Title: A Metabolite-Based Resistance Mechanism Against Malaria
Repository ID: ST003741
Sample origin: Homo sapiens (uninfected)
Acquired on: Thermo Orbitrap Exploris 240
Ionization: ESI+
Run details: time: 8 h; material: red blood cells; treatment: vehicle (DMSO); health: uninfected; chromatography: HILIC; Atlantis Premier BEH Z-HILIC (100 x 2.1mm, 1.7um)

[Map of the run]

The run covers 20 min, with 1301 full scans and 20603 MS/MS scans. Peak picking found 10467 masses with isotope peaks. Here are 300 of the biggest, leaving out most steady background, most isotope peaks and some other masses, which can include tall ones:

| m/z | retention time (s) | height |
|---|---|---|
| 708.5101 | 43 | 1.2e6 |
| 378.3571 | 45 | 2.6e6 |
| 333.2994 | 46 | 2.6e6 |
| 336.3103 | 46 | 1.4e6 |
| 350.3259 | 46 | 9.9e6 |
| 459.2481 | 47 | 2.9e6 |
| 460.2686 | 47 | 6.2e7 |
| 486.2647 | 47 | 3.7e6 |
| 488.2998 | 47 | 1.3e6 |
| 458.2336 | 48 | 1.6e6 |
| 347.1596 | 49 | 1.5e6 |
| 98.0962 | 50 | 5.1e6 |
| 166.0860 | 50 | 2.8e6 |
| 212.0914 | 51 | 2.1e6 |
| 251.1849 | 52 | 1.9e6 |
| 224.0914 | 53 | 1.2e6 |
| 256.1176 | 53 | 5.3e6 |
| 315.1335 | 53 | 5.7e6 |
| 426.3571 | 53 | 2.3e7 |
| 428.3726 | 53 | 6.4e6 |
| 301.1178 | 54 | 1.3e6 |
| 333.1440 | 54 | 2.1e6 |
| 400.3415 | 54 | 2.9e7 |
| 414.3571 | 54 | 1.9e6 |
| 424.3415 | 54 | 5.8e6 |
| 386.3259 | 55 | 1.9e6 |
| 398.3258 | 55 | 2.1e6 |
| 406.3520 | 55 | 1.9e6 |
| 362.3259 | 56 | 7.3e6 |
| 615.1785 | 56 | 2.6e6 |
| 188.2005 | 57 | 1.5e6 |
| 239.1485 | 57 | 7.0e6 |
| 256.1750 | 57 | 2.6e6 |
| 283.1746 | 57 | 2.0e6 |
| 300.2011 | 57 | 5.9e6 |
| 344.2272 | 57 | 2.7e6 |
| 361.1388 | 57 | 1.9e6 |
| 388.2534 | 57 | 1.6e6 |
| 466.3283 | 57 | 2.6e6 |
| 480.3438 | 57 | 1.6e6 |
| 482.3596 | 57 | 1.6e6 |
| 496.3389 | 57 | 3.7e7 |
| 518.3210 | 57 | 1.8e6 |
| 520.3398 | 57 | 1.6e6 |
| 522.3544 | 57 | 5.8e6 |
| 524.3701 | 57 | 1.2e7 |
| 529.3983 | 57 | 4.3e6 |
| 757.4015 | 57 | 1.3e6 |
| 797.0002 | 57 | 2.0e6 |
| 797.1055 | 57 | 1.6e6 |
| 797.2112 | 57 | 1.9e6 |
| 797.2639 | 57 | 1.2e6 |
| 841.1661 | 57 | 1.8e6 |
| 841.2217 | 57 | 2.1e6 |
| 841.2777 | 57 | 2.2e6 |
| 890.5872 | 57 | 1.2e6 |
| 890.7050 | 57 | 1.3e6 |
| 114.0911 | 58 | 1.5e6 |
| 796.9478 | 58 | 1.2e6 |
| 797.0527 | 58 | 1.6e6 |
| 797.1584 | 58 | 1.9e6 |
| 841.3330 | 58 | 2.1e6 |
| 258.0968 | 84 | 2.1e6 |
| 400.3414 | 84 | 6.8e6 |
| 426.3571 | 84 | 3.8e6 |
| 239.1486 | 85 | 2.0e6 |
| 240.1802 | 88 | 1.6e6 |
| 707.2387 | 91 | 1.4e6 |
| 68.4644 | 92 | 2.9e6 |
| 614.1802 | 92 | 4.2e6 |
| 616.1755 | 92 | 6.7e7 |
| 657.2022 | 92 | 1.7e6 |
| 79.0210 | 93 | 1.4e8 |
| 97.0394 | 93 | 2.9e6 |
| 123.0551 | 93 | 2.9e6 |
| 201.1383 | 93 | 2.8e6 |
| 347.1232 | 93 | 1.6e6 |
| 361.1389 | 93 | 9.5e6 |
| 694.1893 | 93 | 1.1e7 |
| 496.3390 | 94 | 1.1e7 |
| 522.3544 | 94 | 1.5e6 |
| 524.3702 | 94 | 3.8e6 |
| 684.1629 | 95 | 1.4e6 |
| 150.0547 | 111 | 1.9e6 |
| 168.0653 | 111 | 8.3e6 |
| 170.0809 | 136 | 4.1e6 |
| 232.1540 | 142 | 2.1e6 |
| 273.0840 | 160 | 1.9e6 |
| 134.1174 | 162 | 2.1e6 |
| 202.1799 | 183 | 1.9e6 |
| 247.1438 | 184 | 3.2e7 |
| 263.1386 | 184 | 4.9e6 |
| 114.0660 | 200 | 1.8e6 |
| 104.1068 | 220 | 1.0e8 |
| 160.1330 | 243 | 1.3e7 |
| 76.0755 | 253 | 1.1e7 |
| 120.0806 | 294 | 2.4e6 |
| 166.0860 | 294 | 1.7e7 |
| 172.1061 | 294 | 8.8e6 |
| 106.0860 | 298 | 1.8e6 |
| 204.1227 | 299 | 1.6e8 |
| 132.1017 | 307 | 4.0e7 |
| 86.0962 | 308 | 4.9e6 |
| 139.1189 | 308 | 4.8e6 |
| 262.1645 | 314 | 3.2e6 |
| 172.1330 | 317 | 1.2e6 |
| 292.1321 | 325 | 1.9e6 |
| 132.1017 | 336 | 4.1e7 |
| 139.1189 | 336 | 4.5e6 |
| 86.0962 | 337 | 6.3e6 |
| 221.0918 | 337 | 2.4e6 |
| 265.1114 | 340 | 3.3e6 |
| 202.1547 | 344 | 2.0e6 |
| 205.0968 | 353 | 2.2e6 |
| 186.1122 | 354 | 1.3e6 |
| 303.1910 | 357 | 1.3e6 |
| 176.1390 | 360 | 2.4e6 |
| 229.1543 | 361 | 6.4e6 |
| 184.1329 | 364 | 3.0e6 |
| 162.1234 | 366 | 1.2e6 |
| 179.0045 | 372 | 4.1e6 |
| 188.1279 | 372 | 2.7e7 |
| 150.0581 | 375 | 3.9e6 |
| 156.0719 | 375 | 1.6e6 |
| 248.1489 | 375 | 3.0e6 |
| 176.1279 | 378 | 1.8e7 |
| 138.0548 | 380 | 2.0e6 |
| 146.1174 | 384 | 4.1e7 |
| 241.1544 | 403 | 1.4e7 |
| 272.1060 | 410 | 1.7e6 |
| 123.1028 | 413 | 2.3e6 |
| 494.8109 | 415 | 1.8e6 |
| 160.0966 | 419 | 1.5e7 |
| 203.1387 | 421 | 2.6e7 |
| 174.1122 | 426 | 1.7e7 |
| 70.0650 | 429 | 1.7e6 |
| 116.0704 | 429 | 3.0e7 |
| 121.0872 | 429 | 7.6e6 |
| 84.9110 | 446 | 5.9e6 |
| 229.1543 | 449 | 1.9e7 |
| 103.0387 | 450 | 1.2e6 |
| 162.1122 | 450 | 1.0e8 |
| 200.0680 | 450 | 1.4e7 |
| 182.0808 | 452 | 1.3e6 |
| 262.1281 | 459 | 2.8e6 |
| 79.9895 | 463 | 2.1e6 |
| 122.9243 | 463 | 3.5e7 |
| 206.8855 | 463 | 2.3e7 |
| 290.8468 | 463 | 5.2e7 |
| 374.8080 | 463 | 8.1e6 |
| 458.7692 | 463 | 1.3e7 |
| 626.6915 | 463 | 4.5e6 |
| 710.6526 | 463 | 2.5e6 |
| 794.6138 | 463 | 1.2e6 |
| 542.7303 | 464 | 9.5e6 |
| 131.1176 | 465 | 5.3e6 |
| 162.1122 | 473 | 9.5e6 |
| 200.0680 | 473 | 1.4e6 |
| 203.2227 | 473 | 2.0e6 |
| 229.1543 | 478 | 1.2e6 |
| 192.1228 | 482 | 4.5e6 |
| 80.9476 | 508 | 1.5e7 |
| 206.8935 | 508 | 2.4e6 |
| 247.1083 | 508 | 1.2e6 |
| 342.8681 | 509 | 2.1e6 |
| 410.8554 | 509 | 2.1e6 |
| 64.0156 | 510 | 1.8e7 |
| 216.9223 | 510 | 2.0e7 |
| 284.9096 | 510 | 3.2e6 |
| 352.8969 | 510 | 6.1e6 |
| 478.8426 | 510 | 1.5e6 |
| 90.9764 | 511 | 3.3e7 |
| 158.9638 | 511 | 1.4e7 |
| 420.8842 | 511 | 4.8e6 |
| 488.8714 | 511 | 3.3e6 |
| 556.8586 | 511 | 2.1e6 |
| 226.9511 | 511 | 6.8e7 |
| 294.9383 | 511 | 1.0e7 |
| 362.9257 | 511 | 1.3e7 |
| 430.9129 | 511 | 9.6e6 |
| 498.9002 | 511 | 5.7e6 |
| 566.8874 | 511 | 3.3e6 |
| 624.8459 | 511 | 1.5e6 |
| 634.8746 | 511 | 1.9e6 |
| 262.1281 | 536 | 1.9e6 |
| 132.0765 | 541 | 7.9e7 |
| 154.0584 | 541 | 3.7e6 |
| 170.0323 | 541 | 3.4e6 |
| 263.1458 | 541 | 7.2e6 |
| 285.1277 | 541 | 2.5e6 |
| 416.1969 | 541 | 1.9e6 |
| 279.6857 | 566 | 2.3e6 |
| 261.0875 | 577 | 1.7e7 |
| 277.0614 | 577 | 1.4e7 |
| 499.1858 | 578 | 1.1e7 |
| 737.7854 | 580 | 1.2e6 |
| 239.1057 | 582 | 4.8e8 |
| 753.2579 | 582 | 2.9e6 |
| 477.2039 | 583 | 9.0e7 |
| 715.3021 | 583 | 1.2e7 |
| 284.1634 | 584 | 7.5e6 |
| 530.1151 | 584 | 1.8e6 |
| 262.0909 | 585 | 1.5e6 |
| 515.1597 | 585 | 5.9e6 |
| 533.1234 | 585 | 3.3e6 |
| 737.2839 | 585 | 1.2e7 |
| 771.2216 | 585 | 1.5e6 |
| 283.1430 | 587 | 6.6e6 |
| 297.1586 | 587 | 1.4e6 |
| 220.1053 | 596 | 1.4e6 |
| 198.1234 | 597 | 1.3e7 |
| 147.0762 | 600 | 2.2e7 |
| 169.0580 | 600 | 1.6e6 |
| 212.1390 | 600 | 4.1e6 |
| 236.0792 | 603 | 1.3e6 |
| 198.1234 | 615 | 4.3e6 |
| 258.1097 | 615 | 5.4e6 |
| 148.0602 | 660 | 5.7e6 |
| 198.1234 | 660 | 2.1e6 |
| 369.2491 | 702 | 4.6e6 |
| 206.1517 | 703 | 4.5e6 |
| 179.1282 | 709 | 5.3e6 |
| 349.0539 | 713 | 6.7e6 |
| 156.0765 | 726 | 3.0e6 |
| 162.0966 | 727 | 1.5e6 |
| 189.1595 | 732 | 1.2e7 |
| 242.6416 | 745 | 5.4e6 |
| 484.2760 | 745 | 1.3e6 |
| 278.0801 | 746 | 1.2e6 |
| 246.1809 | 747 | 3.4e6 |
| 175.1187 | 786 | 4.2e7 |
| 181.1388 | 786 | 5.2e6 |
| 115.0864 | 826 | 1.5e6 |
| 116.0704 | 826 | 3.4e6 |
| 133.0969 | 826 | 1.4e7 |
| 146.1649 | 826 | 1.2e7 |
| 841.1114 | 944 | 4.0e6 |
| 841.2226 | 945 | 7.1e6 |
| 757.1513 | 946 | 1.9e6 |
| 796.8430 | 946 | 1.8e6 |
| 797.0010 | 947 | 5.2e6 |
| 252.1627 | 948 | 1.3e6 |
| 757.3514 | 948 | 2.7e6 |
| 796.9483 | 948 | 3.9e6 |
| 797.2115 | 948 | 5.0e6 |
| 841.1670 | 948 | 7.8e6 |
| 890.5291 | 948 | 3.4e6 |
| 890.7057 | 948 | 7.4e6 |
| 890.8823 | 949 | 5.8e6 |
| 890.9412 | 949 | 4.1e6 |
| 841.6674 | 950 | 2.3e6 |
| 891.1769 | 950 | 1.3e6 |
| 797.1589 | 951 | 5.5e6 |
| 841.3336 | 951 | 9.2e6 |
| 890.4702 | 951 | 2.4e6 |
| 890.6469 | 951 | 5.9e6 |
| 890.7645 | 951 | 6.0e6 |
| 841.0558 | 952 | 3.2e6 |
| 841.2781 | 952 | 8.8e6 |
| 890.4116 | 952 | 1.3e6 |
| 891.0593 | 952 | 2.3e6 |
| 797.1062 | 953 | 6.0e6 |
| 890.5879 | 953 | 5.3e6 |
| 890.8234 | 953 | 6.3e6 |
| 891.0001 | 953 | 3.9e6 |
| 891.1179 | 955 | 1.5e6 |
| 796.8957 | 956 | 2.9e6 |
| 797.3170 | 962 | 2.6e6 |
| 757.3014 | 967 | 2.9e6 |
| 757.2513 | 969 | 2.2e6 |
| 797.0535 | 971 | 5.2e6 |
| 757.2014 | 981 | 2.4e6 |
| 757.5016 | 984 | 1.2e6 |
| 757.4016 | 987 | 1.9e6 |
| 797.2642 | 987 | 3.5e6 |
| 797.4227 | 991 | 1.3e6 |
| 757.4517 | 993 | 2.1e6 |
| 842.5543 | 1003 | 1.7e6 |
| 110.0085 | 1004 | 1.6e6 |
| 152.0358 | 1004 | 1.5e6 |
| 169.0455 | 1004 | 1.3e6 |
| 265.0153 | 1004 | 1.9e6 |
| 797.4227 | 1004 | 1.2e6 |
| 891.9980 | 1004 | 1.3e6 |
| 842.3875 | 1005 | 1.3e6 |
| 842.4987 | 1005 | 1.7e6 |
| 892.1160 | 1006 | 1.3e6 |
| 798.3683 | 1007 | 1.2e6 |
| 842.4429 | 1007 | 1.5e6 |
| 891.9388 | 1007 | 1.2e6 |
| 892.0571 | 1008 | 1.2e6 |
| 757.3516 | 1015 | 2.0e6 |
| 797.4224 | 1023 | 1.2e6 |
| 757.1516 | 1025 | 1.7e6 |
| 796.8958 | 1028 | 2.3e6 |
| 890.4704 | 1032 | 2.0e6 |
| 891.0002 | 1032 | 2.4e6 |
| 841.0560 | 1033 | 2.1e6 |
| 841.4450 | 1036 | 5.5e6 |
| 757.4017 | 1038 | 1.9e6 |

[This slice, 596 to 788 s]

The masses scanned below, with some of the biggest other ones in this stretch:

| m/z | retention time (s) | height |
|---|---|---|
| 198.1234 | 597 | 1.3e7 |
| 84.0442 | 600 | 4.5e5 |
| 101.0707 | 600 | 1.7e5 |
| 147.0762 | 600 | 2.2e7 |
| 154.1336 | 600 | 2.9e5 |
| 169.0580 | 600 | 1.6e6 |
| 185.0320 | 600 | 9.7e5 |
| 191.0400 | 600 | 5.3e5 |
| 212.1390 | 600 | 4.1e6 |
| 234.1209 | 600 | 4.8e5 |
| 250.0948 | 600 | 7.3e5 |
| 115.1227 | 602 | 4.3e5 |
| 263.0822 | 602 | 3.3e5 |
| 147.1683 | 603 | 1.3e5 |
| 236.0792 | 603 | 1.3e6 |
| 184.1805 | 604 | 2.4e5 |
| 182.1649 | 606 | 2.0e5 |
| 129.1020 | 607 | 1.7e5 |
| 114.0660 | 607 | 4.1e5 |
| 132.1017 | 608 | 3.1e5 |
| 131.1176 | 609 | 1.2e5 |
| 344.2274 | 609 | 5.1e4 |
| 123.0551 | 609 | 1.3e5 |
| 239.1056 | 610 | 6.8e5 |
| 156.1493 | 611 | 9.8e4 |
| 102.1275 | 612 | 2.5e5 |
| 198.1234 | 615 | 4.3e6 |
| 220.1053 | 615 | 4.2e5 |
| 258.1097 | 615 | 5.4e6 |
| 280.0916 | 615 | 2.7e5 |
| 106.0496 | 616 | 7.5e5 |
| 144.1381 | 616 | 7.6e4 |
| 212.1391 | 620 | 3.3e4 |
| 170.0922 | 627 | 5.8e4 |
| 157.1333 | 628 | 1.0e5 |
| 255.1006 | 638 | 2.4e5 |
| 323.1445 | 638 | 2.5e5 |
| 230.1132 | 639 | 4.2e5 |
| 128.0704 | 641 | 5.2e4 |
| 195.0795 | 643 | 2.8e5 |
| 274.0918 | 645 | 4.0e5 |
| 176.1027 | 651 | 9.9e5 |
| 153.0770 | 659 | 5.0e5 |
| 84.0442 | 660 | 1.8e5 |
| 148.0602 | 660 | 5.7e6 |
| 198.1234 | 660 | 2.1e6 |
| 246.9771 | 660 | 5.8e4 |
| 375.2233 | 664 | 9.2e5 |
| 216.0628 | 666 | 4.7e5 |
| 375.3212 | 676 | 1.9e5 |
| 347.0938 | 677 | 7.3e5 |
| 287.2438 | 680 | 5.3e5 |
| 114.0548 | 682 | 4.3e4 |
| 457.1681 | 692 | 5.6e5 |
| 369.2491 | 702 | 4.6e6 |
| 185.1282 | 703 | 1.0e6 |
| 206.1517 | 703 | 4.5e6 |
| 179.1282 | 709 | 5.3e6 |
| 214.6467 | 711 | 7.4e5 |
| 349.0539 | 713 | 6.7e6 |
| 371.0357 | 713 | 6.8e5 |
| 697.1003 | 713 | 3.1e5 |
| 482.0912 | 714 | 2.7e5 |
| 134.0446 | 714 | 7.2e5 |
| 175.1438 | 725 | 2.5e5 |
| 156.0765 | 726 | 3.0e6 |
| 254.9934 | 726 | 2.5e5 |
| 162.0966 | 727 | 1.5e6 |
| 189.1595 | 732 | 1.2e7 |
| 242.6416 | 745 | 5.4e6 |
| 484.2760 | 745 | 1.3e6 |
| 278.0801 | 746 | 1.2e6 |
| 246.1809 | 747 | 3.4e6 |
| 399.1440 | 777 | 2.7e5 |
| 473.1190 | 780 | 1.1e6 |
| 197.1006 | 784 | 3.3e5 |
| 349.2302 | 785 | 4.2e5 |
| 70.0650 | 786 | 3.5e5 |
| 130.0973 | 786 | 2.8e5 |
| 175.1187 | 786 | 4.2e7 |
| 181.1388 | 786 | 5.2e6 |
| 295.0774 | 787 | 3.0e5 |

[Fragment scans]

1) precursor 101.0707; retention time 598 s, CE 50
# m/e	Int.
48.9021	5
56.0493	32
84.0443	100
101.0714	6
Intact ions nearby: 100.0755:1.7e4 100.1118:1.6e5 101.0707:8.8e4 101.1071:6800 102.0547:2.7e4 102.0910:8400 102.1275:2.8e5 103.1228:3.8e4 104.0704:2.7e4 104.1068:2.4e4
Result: Ion formula C4H9N2O+; adduct and structure open.
Peak formulas, by exact mass:
  101.0714: precursor
  84.0443: C4H6NO+ loss of NH3
  56.0493: C3H6N+ loss of CH3NO

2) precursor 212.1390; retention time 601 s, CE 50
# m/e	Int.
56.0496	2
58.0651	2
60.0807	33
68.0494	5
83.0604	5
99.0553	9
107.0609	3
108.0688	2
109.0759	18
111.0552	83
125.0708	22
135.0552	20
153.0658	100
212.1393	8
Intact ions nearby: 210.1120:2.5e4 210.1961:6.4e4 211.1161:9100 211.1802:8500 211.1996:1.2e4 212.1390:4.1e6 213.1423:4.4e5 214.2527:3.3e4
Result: Ion formula C10H18N3O2+; adduct and structure open.
Peak formulas, by exact mass:
  212.1393: precursor
  153.0658: C7H9N2O2+ loss of C3H9N
  135.0552: C7H7N2O+
  125.0708: C6H9N2O+ loss of C4H9NO
  111.0552: C5H7N2O+
  109.0759: C6H9N2+
  99.0553: C4H7N2O+
  83.0604: C4H7N2+
  68.0494: C4H6N+
  60.0807: C3H10N+

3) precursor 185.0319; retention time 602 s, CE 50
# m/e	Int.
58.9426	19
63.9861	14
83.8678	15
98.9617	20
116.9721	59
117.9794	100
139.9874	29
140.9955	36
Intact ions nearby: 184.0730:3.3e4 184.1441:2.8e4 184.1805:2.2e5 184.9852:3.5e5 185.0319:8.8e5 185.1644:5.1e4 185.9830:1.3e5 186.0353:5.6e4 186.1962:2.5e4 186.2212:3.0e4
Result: Ion formula C5H10KN2O3+; adduct and structure open. This ion alone may not settle the call. Much of the strong signal is not assigned to this ion.

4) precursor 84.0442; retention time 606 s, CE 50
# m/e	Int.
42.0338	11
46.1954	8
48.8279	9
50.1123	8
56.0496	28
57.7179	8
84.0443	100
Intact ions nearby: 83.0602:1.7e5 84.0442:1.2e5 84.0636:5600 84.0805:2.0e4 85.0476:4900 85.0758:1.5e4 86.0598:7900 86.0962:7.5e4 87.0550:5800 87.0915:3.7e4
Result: Ion formula C4H6NO+; adduct and structure open. May be an in-source fragment.
Peak formulas, by exact mass:
  84.0443: precursor
  56.0496: C3H6N+ loss of CO
  42.0338: C2H4N+ loss of C2H2O

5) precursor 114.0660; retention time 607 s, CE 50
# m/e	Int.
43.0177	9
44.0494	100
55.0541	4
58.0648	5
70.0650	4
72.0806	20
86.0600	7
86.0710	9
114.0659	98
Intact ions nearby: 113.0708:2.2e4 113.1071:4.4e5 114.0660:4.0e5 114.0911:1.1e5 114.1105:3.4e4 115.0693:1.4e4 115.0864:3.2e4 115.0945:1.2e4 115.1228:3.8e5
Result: Likely Creatinine, CN1CC(=O)NC1=N (C4H7N3O, [M+H]+). Class: Carboxylic acids and derivatives.
Ranked candidates for C4H7N3O [M+H]+:
  Creatinine, CN1CC(=O)NC1=N, p=87%
  not listed, p=13%
Peak formulas, by exact mass:
  114.0659: precursor
  86.0710: C3H8N3+ loss of CO
  58.0648: C3H8N+ loss of CN2O
  44.0494: C2H6N+ loss of C2H2N2O
  43.0177: C2H3O+ loss of C2H5N3

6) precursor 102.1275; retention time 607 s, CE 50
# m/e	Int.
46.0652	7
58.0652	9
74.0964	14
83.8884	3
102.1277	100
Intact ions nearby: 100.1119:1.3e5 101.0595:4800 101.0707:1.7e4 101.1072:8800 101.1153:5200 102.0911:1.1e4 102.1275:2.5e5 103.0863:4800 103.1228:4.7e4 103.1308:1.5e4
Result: Likely Triethylamine, CCN(CC)CC (C6H15N, [M+H]+). Class: Organonitrogen compounds.
Ranked candidates for C6H15N [M+H]+:
  Triethylamine, CCN(CC)CC, p=71%
  not listed, p=29%
Peak formulas, by exact mass:
  102.1277: precursor
  74.0964: C4H12N+ loss of C2H4
  58.0652: C3H8N+ loss of C3H8
  46.0652: C2H8N+ loss of C4H8

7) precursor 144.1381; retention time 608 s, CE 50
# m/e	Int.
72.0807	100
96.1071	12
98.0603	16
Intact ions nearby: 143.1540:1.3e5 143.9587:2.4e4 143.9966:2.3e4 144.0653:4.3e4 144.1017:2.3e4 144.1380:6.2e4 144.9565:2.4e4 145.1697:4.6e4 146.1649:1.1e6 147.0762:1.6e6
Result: Likely formula C8H17NO ([M+H]+, ion C8H18NO+). The spectrum may be mixed.
Peak formulas, by exact mass:
  72.0807: C4H10N+ loss of C4H8O

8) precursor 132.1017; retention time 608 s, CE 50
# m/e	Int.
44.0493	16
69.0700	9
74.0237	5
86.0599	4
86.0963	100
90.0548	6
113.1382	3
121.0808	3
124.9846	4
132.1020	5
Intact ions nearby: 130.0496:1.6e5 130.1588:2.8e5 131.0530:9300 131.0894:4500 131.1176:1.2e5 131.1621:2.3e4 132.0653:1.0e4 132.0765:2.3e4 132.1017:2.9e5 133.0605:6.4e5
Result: Likely Leucine, CC(C)CC(N)C(=O)O or a close isomer (C6H13NO2, [M+H]+). Class: Carboxylic acids and derivatives.
Peak formulas, by exact mass:
  132.1020: precursor
  90.0548: C3H8NO2+ loss of C3H6
  86.0963: C5H12N+ loss of CH2O2
  86.0599: C4H8NO+ loss of C2H6O
  74.0237: C2H4NO2+ loss of C4H10
  69.0700: C5H9+ loss of CH5NO2
  44.0493: C2H6N+ loss of C4H8O2

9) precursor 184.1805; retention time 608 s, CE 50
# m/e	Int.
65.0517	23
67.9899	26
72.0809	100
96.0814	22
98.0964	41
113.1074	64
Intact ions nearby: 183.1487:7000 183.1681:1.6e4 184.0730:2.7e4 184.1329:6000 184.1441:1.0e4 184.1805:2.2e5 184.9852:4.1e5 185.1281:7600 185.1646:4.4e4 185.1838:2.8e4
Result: Likely formula C10H21N3 ([M+H]+, ion C10H22N3+).
Ranked candidates for C10H21N3 [M+H]+:
  N'-(3,4,5,6-tetrahydro-2H-azepin-7-yl)butane-1,4-diamine, NCCCCNC1=NCCCCC1, p=18%
  not listed, p=82%
Peak formulas, by exact mass:
  113.1074: C6H13N2+ loss of C4H9N
  98.0964: C6H12N+ loss of C4H10N2
  96.0814: C6H10N+ loss of C4H12N2
  72.0809: C4H10N+

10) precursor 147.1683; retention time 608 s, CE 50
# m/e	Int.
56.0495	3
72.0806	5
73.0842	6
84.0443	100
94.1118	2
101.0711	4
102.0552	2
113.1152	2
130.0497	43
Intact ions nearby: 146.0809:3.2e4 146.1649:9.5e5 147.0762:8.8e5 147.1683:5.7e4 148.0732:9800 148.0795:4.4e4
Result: Ion formula C7H20N3+; adduct and structure open. What was isolated is the M+1 isotope of that ion. The spectrum may be mixed.

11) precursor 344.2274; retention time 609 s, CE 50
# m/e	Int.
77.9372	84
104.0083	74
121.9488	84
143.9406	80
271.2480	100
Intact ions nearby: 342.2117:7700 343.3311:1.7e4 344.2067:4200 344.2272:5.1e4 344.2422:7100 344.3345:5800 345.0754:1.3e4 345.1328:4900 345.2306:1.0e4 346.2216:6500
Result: Best ion formula, uncertain: C14H34NO8+. A better scan would help confirm this. Much of the strong signal is not assigned to this ion.

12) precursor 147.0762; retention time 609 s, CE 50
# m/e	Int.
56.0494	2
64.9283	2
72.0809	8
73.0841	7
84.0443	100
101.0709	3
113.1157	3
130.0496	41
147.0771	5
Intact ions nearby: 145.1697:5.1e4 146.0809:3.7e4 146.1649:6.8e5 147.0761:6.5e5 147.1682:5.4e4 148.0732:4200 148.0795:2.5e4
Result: Comes out with scan 3, and the two masses fit one molecule, C5H10N2O3, as [M+K]+ there and [M+H]+ here. Likely Glutamine, NC(=O)CCC(N)C(=O)O (C5H10N2O3, [M+H]+). Class: Carboxylic acids and derivatives.
Ranked candidates for C5H10N2O3 [M+H]+:
  Glutamine, NC(=O)CCC(N)C(=O)O, p=90%
  not listed, p=10%
Peak formulas, by exact mass:
  147.0771: precursor
  130.0496: C5H8NO3+ loss of NH3
  84.0443: C4H6NO+ loss of CH5NO2
  72.0809: C4H10N+ loss of CHNO3

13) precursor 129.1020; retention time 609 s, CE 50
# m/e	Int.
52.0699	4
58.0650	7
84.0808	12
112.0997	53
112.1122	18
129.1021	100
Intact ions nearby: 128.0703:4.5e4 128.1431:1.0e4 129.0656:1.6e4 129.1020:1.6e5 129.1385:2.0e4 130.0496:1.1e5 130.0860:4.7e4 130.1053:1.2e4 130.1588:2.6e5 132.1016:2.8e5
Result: Likely formula C6H12N2O ([M+H]+, ion C6H13N2O+).
Ranked candidates for C6H12N2O [M+H]+:
  NC1CCCCNC1=O, p=35%
  3,5,5-trimethyl-1-oxido-4H-imidazol-1-ium, CN1C=[N+]([O-])C(C)(C)C1, p=4%
  4-hydroxy-1,5-dimethyl-2,3-dihydropyrazine, CC1=CN(C)CCN1O, p=3%
  not listed, p=58%
Peak formulas, by exact mass:
  129.1021: precursor
  84.0808: C5H10N+ loss of CH3NO
  58.0650: C3H8N+ loss of C3H5NO

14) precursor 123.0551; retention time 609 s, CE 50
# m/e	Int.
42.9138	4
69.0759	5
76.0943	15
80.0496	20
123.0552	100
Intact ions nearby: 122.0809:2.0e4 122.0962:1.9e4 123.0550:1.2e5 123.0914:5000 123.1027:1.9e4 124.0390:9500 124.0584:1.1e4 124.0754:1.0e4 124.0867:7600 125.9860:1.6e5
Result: Likely formula C6H6N2O ([M+H]+, ion C6H7N2O+).

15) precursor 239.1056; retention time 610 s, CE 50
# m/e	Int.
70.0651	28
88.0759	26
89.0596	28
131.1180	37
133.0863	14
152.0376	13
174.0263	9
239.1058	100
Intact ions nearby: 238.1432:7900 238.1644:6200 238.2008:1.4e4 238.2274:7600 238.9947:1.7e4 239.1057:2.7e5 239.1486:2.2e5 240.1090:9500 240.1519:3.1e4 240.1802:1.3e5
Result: Likely 4-(2-Hydroxyethyl)-1-piperazineethanesulfonic acid, O=S(=O)(O)CCN1CCN(CCO)CC1 (C8H18N2O4S, [M+H]+). Class: Diazinanes.
Ranked candidates for C8H18N2O4S [M+H]+:
  4-(2-Hydroxyethyl)-1-piperazineethanesulfonic acid, O=S(=O)(O)CCN1CCN(CCO)CC1, p=85%
  not listed, p=15%
Peak formulas, by exact mass:
  239.1058: precursor
  152.0376: C4H10NO3S+ loss of C4H9NO
  133.0863: C6H13O3+
  131.1180: C6H15N2O+ (*N1CCN(CCO)CC1)
  89.0596: C4H9O2+
  88.0759: C4H10NO+
  70.0651: C4H8N+

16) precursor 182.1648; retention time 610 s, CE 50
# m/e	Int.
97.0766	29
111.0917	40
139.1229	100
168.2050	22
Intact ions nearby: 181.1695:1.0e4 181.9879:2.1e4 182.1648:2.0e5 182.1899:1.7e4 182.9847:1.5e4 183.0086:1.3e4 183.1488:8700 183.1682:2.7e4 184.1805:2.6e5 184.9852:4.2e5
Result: Likely formula C10H19N3 ([M+H]+, ion C10H20N3+).
Peak formulas, by exact mass:
  139.1229: C8H15N2+ loss of C2H5N
  111.0917: C6H11N2+ loss of C4H9N
  97.0766: C5H9N2+ loss of C5H11N

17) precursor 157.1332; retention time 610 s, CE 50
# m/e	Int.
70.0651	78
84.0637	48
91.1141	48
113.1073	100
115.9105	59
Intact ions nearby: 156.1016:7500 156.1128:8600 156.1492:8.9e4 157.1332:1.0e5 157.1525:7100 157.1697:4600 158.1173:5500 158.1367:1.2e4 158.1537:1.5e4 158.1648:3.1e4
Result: Likely formula C8H16N2O ([M+H]+, ion C8H17N2O+).
Peak formulas, by exact mass:
  113.1073: C6H13N2+ loss of C2H4O
  70.0651: C4H8N+ loss of C4H9NO

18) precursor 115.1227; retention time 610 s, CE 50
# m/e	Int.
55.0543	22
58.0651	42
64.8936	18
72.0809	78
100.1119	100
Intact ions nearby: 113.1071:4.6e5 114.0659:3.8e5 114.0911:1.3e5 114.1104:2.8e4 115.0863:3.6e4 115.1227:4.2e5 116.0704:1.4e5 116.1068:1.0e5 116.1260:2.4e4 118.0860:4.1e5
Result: Ion formula C6H15N2+; adduct and structure open.
Peak formulas, by exact mass:
  72.0809: C4H10N+ loss of C2H5N
  58.0651: C3H8N+ loss of C3H7N
  55.0543: C4H7+ loss of C2H8N2

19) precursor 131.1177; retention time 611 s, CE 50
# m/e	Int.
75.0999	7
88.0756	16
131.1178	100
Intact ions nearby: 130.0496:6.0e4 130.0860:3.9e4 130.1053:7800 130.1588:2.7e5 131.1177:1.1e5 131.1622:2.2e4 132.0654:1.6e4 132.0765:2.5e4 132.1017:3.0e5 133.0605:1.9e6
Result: Ion formula C6H15N2O+; adduct and structure open. A better scan would help confirm this.
Peak formulas, by exact mass:
  131.1178: precursor
  88.0756: C4H10NO+ loss of C2H5N

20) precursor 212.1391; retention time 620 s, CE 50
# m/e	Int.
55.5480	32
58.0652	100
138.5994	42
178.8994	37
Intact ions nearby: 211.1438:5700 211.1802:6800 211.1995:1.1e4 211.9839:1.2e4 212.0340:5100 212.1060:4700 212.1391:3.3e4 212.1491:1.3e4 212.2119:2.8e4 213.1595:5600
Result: Ion formula C10H18N3O2+; adduct and structure open. A better scan would help confirm this. The spectrum may be mixed.

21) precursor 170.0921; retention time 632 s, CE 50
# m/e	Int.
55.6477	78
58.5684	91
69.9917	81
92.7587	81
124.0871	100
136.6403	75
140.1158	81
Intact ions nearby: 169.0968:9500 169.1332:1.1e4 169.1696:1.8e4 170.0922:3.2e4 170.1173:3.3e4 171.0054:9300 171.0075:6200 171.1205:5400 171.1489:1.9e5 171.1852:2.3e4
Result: Likely formula C7H11N3O2 ([M+H]+, ion C7H12N3O2+). Much of the strong signal is not assigned to this ion. The spectrum may be mixed.

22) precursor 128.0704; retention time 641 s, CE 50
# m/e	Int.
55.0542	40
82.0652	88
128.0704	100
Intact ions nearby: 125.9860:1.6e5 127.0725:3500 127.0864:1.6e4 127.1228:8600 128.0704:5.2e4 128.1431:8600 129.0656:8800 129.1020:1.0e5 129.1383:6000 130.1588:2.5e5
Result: Ion formula C6H10NO2+; adduct and structure open.
Ranked candidates:
  O=C(O)C1=NCCCC1 as [M+H]+, p=31%
  Isoguvacine, O=C(O)C1=CCNCC1 as [M+H]+, p=7%
  O=C(O)C1CCC(O)CN1 as [M+H-H2O]+, p=4%
  4-Methylene-proline, C=C1CNC(C(=O)O)C1 as [M+H]+, p=4%
  not listed, p=54%
Peak formulas, by exact mass:
  128.0704: precursor
  82.0652: C5H8N+ loss of CH2O2
  55.0542: C4H7+ loss of C2H3NO2

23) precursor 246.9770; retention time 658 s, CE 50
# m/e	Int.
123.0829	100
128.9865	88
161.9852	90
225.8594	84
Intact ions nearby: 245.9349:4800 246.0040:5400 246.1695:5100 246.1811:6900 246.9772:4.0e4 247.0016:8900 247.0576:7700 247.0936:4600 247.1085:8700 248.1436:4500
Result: Reads as inorganic or metal-containing ion.

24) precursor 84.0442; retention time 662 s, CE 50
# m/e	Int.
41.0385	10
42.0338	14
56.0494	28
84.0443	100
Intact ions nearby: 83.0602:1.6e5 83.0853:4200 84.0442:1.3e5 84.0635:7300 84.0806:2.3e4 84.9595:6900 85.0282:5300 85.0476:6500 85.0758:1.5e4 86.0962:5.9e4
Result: Ion formula C4H6NO+; adduct and structure open. May be an in-source fragment.
Peak formulas, by exact mass:
  84.0443: precursor
  56.0494: C3H6N+ loss of CO
  42.0338: C2H4N+ loss of C2H2O
  41.0385: C3H5+ loss of HNCO

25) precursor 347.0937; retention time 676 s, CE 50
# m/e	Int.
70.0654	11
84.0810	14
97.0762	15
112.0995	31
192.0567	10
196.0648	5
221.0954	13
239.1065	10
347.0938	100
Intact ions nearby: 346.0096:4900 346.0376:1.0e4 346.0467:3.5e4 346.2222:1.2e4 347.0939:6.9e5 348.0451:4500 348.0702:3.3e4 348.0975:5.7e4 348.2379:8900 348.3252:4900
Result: Likely formula C10H22N2O7S2 ([M+H]+, ion C10H23N2O7S2+). Class: Diazinanes.
Ranked candidates for C10H22N2O7S2 [M+H]+:
  O=S(=O)(O)CCOCCN1CCN(CCS(=O)(=O)O)CC1 (in silico), p=21%
  O=S(=O)(O)CCOS(=O)(=O)CCN1CCN(CCO)CC1, p=5%
  not listed, p=74%
Peak formulas, by exact mass:
  347.0938: precursor
  239.1065: C8H19N2O4S+
  221.0954: C8H17N2O3S+
  97.0762: C5H9N2+
  84.0810: C5H10N+
  70.0654: C4H8N+

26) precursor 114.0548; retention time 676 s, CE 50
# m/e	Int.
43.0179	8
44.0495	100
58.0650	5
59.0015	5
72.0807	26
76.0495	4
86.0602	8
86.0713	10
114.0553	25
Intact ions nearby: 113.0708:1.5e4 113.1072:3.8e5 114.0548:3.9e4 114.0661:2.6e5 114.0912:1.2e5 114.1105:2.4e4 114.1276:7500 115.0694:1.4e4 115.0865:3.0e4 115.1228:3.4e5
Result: Ion formula C5H8NO2+; adduct and structure open. The spectrum may be mixed.
Ranked candidates:
  N-acetylalanine, CC(=O)NC(C)C(=O)O as [M+H-H2O]+, p=27%
  1-methylpyrrole-2,4-diol, Cn1cc(O)cc1O as [M+H]+, p=4%
  not listed, p=69%
Peak formulas, by exact mass:
  114.0553: precursor
  86.0602: C4H8NO+ loss of CO
  58.0650: C3H8N+ loss of C2O2
  44.0495: C2H6N+ loss of C3H2O2
  43.0179: C2H3O+ loss of C3H5NO

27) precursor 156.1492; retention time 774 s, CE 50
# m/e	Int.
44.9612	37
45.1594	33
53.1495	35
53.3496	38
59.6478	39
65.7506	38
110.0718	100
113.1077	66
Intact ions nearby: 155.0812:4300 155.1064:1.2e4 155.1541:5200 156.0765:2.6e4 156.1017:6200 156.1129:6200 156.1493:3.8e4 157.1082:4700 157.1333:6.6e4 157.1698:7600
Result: Ion formula C8H18N3+; adduct and structure open. A better scan would help confirm this. Much of the strong signal is not assigned to this ion. The spectrum may be mixed.

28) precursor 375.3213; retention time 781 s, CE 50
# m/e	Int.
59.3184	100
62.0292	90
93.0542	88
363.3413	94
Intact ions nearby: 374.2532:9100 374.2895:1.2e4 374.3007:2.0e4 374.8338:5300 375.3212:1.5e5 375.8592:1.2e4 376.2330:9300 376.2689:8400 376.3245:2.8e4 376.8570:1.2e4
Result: Best ion formula, uncertain: C20H43N2O4+. A better scan would help confirm this. Much of the strong signal is not assigned to this ion.

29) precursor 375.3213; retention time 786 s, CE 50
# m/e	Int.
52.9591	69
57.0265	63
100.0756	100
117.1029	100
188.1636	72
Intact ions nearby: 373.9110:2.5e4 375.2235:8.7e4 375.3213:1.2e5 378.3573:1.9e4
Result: Best ion formula, uncertain: C20H43N2O4+.
Peak formulas, by exact mass:
  188.1636: C10H22NO2+
  117.1029: C5H13N2O+
  100.0756: C5H10NO+

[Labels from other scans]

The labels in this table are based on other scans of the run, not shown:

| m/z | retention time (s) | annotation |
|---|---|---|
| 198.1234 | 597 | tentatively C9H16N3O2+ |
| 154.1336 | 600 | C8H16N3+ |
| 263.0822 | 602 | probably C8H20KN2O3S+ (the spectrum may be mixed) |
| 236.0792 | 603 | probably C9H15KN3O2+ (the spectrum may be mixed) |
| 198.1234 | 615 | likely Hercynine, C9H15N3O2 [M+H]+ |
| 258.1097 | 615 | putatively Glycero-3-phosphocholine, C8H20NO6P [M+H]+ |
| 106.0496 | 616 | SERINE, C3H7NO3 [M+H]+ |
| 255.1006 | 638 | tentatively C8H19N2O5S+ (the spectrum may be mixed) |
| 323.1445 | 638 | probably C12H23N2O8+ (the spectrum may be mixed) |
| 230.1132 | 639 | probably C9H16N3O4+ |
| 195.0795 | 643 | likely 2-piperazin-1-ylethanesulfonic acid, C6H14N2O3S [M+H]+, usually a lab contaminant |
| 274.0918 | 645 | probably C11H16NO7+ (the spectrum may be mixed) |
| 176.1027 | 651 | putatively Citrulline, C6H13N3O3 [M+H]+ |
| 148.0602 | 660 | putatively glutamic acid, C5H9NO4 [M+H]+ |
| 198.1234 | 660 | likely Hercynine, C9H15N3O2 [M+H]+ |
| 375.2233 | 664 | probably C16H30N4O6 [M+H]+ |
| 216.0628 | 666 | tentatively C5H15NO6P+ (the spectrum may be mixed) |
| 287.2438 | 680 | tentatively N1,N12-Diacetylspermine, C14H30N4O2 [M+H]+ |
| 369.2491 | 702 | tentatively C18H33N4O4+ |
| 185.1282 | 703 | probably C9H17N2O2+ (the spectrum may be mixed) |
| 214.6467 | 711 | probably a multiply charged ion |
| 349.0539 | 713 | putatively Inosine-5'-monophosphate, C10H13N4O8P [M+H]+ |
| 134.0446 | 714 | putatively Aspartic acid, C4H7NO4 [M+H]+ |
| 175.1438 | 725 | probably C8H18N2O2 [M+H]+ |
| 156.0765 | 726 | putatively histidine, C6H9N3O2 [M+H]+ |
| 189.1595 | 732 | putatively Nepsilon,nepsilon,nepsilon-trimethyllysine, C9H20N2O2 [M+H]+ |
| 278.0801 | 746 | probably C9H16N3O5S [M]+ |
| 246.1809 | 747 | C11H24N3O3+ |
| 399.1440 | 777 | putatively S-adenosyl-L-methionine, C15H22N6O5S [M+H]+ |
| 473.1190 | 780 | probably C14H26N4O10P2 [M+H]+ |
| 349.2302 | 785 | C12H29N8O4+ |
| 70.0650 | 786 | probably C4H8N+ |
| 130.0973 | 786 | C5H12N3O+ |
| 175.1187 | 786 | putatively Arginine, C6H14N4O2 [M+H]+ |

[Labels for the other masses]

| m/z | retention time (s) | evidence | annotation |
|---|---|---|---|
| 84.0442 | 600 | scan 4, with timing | C4H6NO+, probably an in-source fragment of the molecule that gives 147.0762 (likely Glutamine) |
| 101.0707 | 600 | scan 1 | C4H9N2O+ |
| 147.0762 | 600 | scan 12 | likely Glutamine, C5H10N2O3 [M+H]+ |
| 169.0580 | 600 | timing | probably [M+Na]+ of the molecule that gives 147.0762 (likely Glutamine) |
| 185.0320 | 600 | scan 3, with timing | probably [M+K]+ of the molecule that gives 147.0762 (likely Glutamine) |
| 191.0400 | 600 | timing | probably [M+2Na-H]+ of the molecule that gives 147.0762 (likely Glutamine) |
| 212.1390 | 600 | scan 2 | C10H18N3O2+, which with 234.1209 and 250.0948 fits [M+H]+ of C10H17N3O2 |
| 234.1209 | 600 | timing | probably [M+Na]+ of the molecule that gives 212.1390 (C10H17N3O2) |
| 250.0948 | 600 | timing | probably [M+K]+ of the molecule that gives 212.1390 (C10H17N3O2) |
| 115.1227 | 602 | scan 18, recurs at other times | C6H15N2+ (perhaps background, or a peak's tail) |
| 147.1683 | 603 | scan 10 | perhaps an isotope peak of C7H20N3+ |
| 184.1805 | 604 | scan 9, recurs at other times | probably C10H21N3 [M+H]+ (perhaps background, or a peak's tail) |
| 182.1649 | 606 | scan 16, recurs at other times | probably C10H19N3 [M+H]+ (perhaps background, or a peak's tail) |
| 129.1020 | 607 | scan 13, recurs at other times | probably C6H12N2O [M+H]+ (perhaps background, or a peak's tail) |
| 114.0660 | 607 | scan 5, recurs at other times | likely Creatinine, C4H7N3O [M+H]+ (perhaps background, or a peak's tail) |
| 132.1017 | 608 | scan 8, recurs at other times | likely Leucine or an isomer, C6H13NO2 [M+H]+ (perhaps background, or a peak's tail) |
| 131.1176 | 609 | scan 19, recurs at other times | probably C6H15N2O+ (perhaps background, or a peak's tail) |
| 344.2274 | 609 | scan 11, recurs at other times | tentatively C14H34NO8+ (the spectrum may be mixed) (perhaps background, or a peak's tail) |
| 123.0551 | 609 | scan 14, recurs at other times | probably C6H6N2O [M+H]+ (perhaps background, or a peak's tail) |
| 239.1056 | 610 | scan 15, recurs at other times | likely 4-(2-Hydroxyethyl)-1-piperazineethanesulfonic acid, C8H18N2O4S [M+H]+, usually a lab contaminant (perhaps background, or a peak's tail) |
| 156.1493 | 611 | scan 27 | probably C8H18N3+ (the spectrum may be mixed) |
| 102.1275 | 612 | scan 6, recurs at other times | likely Triethylamine, C6H15N [M+H]+, usually a lab contaminant (perhaps background, or a peak's tail) |
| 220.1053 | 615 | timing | probably [M+Na]+ of the molecule that gives 198.1234 (likely Hercynine) |
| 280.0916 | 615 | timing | probably [M+Na]+ of the molecule that gives 258.1097 (putatively Glycero-3-phosphocholine) |
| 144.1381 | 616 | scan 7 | probably C8H17NO [M+H]+ (the spectrum may be mixed) |
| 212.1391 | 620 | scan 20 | probably C10H18N3O2+ (the spectrum may be mixed) |
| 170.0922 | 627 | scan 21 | probably C7H11N3O2 [M+H]+ (the spectrum may be mixed) |
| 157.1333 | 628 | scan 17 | probably C8H16N2O [M+H]+ |
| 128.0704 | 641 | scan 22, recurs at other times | C6H10NO2+ (perhaps background, or a peak's tail) |
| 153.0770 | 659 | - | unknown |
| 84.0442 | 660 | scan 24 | C4H6NO+ |
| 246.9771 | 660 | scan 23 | probably an inorganic or metal-containing ion |
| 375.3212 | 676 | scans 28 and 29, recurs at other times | tentatively C20H43N2O4+ (the spectrum may be mixed) (perhaps background, or a peak's tail) |
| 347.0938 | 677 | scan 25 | probably C10H22N2O7S2 [M+H]+ |
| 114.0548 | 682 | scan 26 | C5H8NO2+ (the spectrum may be mixed) |
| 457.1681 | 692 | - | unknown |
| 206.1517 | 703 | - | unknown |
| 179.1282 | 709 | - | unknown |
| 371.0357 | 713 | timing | probably [M+Na]+ of the molecule that gives 349.0539 (putatively Inosine-5'-monophosphate) |
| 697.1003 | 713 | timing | probably [2M+H]+ of the molecule that gives 349.0539 (putatively Inosine-5'-monophosphate) |
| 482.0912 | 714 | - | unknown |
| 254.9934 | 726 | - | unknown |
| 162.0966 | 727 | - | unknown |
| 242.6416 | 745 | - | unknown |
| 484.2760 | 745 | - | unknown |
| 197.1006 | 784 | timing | probably [M+Na]+ of the molecule that gives 175.1187 (putatively Arginine) |
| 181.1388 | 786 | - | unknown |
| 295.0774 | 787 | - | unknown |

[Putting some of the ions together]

- At 600 s, 5 masses probably come from one molecule, likely Glutamine (C5H10N2O3): 147.0762 [M+H]+, 169.0580 [M+Na]+, 185.0320 [M+K]+, 191.0400 [M+2Na-H]+ and 84.0442 fragment.
- At 600 s, 3 masses probably come from one molecule, C10H17N3O2: 212.1390 [M+H]+, 234.1209 [M+Na]+ and 250.0948 [M+K]+.
- At 615 s, 2 masses probably come from one molecule, putatively Glycero-3-phosphocholine (C8H20NO6P): 258.1097 [M+H]+ and 280.0916 [M+Na]+.
- At 615 s, 2 masses probably come from one molecule, likely Hercynine (C9H15N3O2): 198.1234 [M+H]+ and 220.1053 [M+Na]+.
- At 713 s, 3 masses probably come from one molecule, putatively Inosine-5'-monophosphate (C10H13N4O8P): 349.0539 [M+H]+, 371.0357 [M+Na]+ and 697.1003 [2M+H]+.
- At 786 s, 2 masses probably come from one molecule, putatively Arginine (C6H14N4O2): 175.1187 [M+H]+ and 197.1006 [M+Na]+.